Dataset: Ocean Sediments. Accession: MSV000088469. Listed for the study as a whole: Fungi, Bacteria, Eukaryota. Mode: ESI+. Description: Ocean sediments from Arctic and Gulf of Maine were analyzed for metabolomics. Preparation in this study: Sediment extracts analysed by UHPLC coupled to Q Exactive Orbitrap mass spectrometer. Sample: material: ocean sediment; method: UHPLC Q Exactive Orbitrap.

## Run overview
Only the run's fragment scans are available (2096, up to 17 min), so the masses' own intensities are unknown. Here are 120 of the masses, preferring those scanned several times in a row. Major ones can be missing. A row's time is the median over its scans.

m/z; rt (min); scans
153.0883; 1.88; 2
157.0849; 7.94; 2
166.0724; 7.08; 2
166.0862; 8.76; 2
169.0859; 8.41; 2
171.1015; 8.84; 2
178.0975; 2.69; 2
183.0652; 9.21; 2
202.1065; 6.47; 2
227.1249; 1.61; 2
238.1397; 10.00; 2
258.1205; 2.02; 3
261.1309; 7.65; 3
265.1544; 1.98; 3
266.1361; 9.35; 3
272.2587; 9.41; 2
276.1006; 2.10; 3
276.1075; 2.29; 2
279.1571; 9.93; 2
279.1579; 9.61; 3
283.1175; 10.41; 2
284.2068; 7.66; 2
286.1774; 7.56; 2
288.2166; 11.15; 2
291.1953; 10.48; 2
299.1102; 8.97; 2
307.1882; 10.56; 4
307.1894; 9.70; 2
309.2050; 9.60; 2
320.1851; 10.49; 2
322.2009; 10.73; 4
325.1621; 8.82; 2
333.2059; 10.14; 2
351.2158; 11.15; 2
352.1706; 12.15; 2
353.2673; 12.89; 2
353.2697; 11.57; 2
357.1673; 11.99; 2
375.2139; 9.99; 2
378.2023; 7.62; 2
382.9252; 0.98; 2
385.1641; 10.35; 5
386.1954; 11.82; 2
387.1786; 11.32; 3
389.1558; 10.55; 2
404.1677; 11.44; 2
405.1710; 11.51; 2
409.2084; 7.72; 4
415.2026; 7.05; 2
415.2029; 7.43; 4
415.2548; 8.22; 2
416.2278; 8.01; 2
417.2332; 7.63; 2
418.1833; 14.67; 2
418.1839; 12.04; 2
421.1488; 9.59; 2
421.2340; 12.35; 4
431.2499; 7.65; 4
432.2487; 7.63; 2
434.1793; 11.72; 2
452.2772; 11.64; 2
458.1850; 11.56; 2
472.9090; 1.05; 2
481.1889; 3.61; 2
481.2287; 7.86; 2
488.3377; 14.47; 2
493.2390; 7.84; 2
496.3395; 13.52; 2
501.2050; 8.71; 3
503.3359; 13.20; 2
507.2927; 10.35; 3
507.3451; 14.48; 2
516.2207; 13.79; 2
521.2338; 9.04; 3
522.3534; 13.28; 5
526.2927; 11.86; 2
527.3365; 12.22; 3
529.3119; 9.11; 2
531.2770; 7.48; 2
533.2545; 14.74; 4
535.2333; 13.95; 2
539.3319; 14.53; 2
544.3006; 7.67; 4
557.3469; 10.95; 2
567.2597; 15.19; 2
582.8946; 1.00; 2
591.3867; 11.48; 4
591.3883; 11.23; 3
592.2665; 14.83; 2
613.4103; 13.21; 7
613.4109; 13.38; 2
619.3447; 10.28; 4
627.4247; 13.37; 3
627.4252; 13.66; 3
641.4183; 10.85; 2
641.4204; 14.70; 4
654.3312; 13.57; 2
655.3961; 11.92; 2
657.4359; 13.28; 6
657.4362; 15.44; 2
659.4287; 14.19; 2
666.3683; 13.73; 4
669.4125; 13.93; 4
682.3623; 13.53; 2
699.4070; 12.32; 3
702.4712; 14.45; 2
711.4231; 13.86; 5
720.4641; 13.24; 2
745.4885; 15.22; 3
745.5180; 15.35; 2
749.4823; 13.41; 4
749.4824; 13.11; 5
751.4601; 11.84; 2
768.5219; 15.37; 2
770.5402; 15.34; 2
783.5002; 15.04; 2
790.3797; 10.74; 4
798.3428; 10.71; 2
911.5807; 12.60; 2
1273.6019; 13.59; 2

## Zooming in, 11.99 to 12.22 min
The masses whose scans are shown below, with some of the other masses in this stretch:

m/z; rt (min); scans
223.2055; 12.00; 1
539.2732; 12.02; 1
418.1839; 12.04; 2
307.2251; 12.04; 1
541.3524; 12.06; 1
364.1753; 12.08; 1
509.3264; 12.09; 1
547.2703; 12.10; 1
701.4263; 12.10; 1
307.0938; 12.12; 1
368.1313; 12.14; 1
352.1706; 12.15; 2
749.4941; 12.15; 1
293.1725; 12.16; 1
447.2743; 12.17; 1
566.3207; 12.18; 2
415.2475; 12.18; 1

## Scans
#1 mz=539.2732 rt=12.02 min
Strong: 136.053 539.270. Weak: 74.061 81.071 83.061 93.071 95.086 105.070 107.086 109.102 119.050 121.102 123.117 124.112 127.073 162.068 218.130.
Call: By mass alone: 124.112 C8H14N+, 123.117 C9H15+, 81.071 C6H9+. No confident formula. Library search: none.

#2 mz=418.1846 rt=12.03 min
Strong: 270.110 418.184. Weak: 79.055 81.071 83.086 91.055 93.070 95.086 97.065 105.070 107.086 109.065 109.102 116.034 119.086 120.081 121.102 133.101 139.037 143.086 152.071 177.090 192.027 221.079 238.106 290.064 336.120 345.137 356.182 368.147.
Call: Likely formula C20H29NO7 ([M+Na]+, ion C20H29NNaO7+).
Peak assignments: 81.071 C6H9+; 95.086 C7H11+; 105.070 C8H9+; 109.065 C7H9O+; 139.037 C5H8NaO3+; 152.071 C8H10NO2+; 177.090 C9H14NaO2+; 192.027 C7H7NNaO4+; 221.079 C10H14NaO4+; 270.110 C14H17NNaO3+; 418.184 C20H29NNaO7+ (precursor)

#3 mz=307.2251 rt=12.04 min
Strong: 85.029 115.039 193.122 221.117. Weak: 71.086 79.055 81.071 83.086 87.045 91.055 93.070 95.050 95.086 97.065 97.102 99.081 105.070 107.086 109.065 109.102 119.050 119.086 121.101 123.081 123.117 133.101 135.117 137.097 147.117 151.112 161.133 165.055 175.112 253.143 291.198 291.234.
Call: By mass alone: 147.117 C11H15+, 135.117 C10H15+, 133.101 C10H13+, 123.117 C9H15+, 119.086 C9H11+, 115.039 C5H7O3+, 109.102 C8H13+, 107.086 C8H11+, 105.070 C8H9+, 99.081 C6H11O+, 97.102 C7H13+, 97.065 C6H9O+, 95.086 C7H11+, 95.050 C6H7O+, 93.070 C7H9+, 91.055 C7H7+, 87.045 C4H7O2+, 85.029 C4H5O2+, 83.086 C6H11+, 81.071 C6H9+. No confident formula. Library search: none.

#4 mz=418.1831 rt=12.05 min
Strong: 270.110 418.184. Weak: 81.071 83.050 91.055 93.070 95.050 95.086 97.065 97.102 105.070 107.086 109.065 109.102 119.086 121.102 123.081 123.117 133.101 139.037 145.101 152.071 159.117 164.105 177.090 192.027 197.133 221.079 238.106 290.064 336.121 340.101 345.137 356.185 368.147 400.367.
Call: Likely formula C20H29NO7 ([M+Na]+, ion C20H29NNaO7+).
Peak assignments: 91.055 C7H7+; 93.070 C7H9+; 95.086 C7H11+; 105.070 C8H9+; 107.086 C8H11+; 109.065 C7H9O+; 139.037 C5H8NaO3+; 152.071 C8H10NO2+; 192.027 C7H7NNaO4+; 270.110 C14H17NNaO3+; 418.184 C20H29NNaO7+ (precursor)

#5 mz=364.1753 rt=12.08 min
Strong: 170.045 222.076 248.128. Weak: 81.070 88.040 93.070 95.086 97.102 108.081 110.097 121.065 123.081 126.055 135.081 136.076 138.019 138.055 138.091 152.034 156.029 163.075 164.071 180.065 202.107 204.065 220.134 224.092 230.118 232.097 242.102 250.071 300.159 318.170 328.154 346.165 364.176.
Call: Likely formula C19H25NO6 ([M+H]+, ion C19H26NO6+).
Peak assignments: 81.070 C6H9+; 108.081 C7H10N+; 126.055 C6H8NO2+; 135.081 C9H11O+; 136.076 C8H10NO+; 138.055 C7H8NO2+; 138.091 C8H12NO+; 152.034 C7H6NO3+; 170.045 C7H8NO4+; 180.065 C9H10NO3+; 202.107 C9H16NO4+; 204.065 C11H10NO3+; 220.134 C13H18NO2+; 222.076 C11H12NO4+; 230.118 C14H16NO2+; 248.128 C14H18NO3+; 250.071 C12H12NO5+; 328.154 C19H22NO4+; 346.165 C19H24NO5+; 364.176 C19H26NO6+ (precursor)

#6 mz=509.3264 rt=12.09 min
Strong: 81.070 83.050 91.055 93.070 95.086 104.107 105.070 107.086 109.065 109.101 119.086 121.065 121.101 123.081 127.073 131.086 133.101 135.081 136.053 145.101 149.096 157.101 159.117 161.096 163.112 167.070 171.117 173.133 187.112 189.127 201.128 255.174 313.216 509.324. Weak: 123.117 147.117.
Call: Best ion formula, uncertain: C32H45O5+.
Peak assignments: 81.070 C6H9+; 83.050 C5H7O+; 91.055 C7H7+; 93.070 C7H9+; 95.086 C7H11+; 105.070 C8H9+; 107.086 C8H11+; 109.065 C7H9O+; 109.101 C8H13+; 119.086 C9H11+; 121.065 C8H9O+; 121.101 C9H13+; 123.081 C8H11O+; 123.117 C9H15+; 131.086 C10H11+; 133.101 C10H13+; 135.081 C9H11O+; 136.053 C8H8O2+•; 145.101 C11H13+; 147.117 C11H15+; 149.096 C10H13O+; 157.101 C12H13+; 159.117 C12H15+; 161.096 C11H13O+; 163.112 C11H15O+; 167.070 C9H11O3+; 171.117 C13H15+; 173.133 C13H17+; 187.112 C13H15O+; 189.127 C13H17O+; 201.128 C14H17O+; 313.216 C21H29O2+; 509.324 C32H45O5+ (precursor)

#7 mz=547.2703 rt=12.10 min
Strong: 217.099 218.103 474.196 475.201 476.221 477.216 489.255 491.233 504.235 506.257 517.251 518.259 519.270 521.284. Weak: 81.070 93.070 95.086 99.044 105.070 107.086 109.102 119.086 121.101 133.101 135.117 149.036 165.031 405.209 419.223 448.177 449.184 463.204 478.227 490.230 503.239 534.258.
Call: By mass alone: 135.117 C10H15+, 133.101 C10H13+, 121.101 C9H13+, 119.086 C9H11+, 109.102 C8H13+, 107.086 C8H11+, 105.070 C8H9+, 99.044 C5H7O2+, 95.086 C7H11+, 93.070 C7H9+, 81.070 C6H9+. No confident formula. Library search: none.

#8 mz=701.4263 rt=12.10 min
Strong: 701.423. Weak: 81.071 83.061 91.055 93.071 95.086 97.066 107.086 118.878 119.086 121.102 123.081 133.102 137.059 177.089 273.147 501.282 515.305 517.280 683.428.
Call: By mass alone: 123.081 C8H11O+, 121.102 C9H13+, 119.086 C9H11+, 95.086 C7H11+, 93.071 C7H9+. No confident formula. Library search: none.

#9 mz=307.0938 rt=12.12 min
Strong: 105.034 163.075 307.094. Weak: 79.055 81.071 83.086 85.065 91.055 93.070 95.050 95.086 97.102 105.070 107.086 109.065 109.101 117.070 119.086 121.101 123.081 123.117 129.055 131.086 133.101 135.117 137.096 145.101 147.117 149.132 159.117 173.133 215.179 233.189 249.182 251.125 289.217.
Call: Likely formula C17H16O4 ([M+Na]+, ion C17H16NaO4+).
Possible structures for C17H16O4 [M+Na]+ (probability): CC(COC(=O)c1ccccc1)OC(=O)c1ccccc1: 47%; 3-benzoyloxypropyl benzoate, O=C(OCCCOC(=O)c1ccccc1)c1ccccc1: 14%; other: 39%
Peak assignments: 79.055 C6H7+; 81.071 C6H9+; 83.086 C6H11+; 91.055 C7H7+; 93.070 C7H9+; 95.050 C6H7O+; 95.086 C7H11+; 105.034 C7H5O+; 105.070 C8H9+; 107.086 C8H11+; 109.065 C7H9O+; 119.086 C9H11+; 121.101 C9H13+; 129.055 C6H9O3+; 131.086 C10H11+; 133.101 C10H13+; 145.101 C11H13+; 163.075 C10H11O2+; 307.094 C17H16NaO4+ (precursor)

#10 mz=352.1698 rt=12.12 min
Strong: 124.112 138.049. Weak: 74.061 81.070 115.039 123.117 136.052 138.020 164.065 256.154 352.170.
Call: By mass alone: 124.112 C8H14N+, 123.117 C9H15+. No confident formula. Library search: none.

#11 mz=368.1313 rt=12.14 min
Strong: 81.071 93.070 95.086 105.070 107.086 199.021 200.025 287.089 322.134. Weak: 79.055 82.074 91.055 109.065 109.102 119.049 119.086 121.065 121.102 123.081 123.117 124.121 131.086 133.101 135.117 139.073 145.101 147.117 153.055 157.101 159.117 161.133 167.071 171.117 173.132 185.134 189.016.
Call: By mass alone: 173.132 C13H17+, 171.117 C13H15+, 167.071 C9H11O3+, 161.133 C12H17+, 159.117 C12H15+, 157.101 C12H13+, 153.055 C8H9O3+, 147.117 C11H15+, 145.101 C11H13+, 135.117 C10H15+, 133.101 C10H13+, 131.086 C10H11+, 123.117 C9H15+, 123.081 C8H11O+, 121.102 C9H13+, 121.065 C8H9O+, 119.086 C9H11+, 109.102 C8H13+, 109.065 C7H9O+, 107.086 C8H11+, 105.070 C8H9+, 95.086 C7H11+, 93.070 C7H9+, 91.055 C7H7+, 81.071 C6H9+. No confident formula. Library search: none.

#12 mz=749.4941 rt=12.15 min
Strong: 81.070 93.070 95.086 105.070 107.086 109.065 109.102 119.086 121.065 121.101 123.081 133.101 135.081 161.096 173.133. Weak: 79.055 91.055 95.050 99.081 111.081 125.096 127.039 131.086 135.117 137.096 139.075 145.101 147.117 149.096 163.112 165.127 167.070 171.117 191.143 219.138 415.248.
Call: By mass alone: 173.133 C13H17+, 171.117 C13H15+, 165.127 C11H17O+, 163.112 C11H15O+, 161.096 C11H13O+, 149.096 C10H13O+, 147.117 C11H15+, 145.101 C11H13+, 137.096 C9H13O+, 135.117 C10H15+, 135.081 C9H11O+, 133.101 C10H13+, 131.086 C10H11+, 127.039 C6H7O3+, 125.096 C8H13O+, 123.081 C8H11O+, 121.101 C9H13+, 121.065 C8H9O+, 119.086 C9H11+, 111.081 C7H11O+, 109.102 C8H13+, 109.065 C7H9O+, 107.086 C8H11+, 105.070 C8H9+, 99.081 C6H11O+, 95.086 C7H11+, 95.050 C6H7O+, 93.070 C7H9+, 91.055 C7H7+, 81.070 C6H9+, 79.055 C6H7+. Formula candidates: C41H69N2O10+, score 0.35. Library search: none.

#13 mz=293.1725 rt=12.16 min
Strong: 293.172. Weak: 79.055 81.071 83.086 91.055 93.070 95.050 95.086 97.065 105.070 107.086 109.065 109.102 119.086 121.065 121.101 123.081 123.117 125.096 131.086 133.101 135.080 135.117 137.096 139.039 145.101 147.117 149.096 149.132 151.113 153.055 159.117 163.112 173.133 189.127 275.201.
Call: Best ion formula, uncertain: C15H26NaO4+. This spectrum alone may not be enough to confirm it.
Peak assignments: 79.055 C6H7+; 81.071 C6H9+; 83.086 C6H11+; 91.055 C7H7+; 93.070 C7H9+; 95.050 C6H7O+; 95.086 C7H11+; 97.065 C6H9O+; 105.070 C8H9+; 107.086 C8H11+; 109.065 C7H9O+; 109.102 C8H13+; 119.086 C9H11+; 121.065 C8H9O+; 121.101 C9H13+; 123.081 C8H11O+; 123.117 C9H15+; 125.096 C8H13O+; 131.086 C10H11+; 133.101 C10H13+; 135.080 C9H11O+; 135.117 C10H15+; 137.096 C9H13O+; 139.039 C7H7O3+; 145.101 C11H13+; 147.117 C11H15+; 149.096 C10H13O+; 149.132 C11H17+; 151.113 C10H15O+; 153.055 C8H9O3+; 159.117 C12H15+; 163.112 C11H15O+; 173.133 C13H17+; 189.127 C13H17O+; 293.172 C15H26NaO4+ (precursor)

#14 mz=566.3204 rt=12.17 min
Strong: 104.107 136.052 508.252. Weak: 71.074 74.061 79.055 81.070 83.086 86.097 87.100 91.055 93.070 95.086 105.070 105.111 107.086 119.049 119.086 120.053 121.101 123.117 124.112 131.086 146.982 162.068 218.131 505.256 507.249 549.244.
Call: By mass alone: 124.112 C8H14N+, 104.107 C5H14NO+, 86.097 C5H12N+, 81.070 C6H9+. No confident formula. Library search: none.

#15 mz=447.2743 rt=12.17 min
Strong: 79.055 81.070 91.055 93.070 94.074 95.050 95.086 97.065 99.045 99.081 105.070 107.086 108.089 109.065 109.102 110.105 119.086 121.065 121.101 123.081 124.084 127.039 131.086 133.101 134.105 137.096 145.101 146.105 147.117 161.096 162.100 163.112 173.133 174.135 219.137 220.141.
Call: Best ion formula, uncertain: C26H39O6+.
Peak assignments: 79.055 C6H7+; 81.070 C6H9+; 91.055 C7H7+; 93.070 C7H9+; 95.050 C6H7O+; 95.086 C7H11+; 97.065 C6H9O+; 99.045 C5H7O2+; 99.081 C6H11O+; 105.070 C8H9+; 107.086 C8H11+; 109.065 C7H9O+; 109.102 C8H13+; 119.086 C9H11+; 121.065 C8H9O+; 121.101 C9H13+; 123.081 C8H11O+; 127.039 C6H7O3+; 131.086 C10H11+; 133.101 C10H13+; 137.096 C9H13O+; 145.101 C11H13+; 147.117 C11H15+; 161.096 C11H13O+; 163.112 C11H15O+; 173.133 C13H17+; 219.137 C14H19O2+

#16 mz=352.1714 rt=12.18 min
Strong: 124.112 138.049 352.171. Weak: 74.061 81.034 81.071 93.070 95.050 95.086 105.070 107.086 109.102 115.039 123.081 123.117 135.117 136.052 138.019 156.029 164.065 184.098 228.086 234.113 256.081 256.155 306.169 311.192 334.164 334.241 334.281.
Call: By mass alone: 156.029 C6H6NO4+, 124.112 C8H14N+, 123.117 C9H15+, 123.081 C8H11O+, 95.086 C7H11+, 81.071 C6H9+. No confident formula. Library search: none.

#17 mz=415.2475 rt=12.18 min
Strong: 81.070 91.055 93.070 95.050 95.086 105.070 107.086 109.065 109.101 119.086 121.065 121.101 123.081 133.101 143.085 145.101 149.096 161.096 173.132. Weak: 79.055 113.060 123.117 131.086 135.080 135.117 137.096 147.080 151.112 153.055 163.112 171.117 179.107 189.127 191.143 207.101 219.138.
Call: The ion is C25H35O5+.
Peak assignments: 79.055 C6H7+; 81.070 C6H9+; 91.055 C7H7+; 93.070 C7H9+; 95.050 C6H7O+; 95.086 C7H11+; 105.070 C8H9+; 107.086 C8H11+; 109.065 C7H9O+; 109.101 C8H13+; 113.060 C6H9O2+; 119.086 C9H11+; 121.065 C8H9O+; 121.101 C9H13+; 123.081 C8H11O+; 123.117 C9H15+; 131.086 C10H11+; 133.101 C10H13+; 135.080 C9H11O+; 135.117 C10H15+; 137.096 C9H13O+; 143.085 C11H11+; 145.101 C11H13+; 147.080 C10H11O+; 149.096 C10H13O+; 151.112 C10H15O+; 153.055 C8H9O3+; 161.096 C11H13O+; 163.112 C11H15O+; 171.117 C13H15+; 173.132 C13H17+; 179.107 C11H15O2+; 189.127 C13H17O+; 191.143 C13H19O+; 207.101 C12H15O3+; 219.138 C14H19O2+

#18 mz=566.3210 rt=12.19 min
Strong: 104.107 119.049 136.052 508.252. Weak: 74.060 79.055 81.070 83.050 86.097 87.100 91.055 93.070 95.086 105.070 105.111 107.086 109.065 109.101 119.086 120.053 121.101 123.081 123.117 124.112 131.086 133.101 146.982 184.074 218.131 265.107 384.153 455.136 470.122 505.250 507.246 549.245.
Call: A weak lead: LPC 20:4, C28H50NO7P, [M+Na]+. Another ion of the same compound would help confirm this.
Peak assignments: 81.070 C6H9+; 83.050 C5H7O+; 86.097 C5H12N+; 91.055 C7H7+; 93.070 C7H9+; 95.086 C7H11+; 104.107 C5H14NO+; 105.070 C8H9+; 107.086 C8H11+; 109.101 C8H13+; 119.049 C8H7O+; 119.086 C9H11+; 123.117 C9H15+; 124.112 C8H14N+; 146.982 C2H5NaO4P+

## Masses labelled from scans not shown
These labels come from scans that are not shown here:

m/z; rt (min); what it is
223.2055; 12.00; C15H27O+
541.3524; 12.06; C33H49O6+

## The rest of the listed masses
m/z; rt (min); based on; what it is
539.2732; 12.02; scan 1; unknown
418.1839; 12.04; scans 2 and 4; probably C20H29NO7 [M+Na]+
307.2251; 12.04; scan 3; unknown
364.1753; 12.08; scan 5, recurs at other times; probably C19H25NO6 [M+H]+ (perhaps background, or a peak's tail)
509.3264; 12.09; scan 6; tentatively C32H45O5+
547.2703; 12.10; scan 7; unknown
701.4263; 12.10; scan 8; unknown
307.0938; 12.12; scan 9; probably C17H16O4 [M+Na]+
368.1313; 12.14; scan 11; unknown
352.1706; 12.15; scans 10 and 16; unknown
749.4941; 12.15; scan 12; unknown
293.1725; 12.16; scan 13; tentatively C15H26NaO4+
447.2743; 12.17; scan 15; tentatively C26H39O6+
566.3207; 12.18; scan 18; tentatively LPC 20:4, C28H50NO7P [M+Na]+
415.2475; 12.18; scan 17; C25H35O5+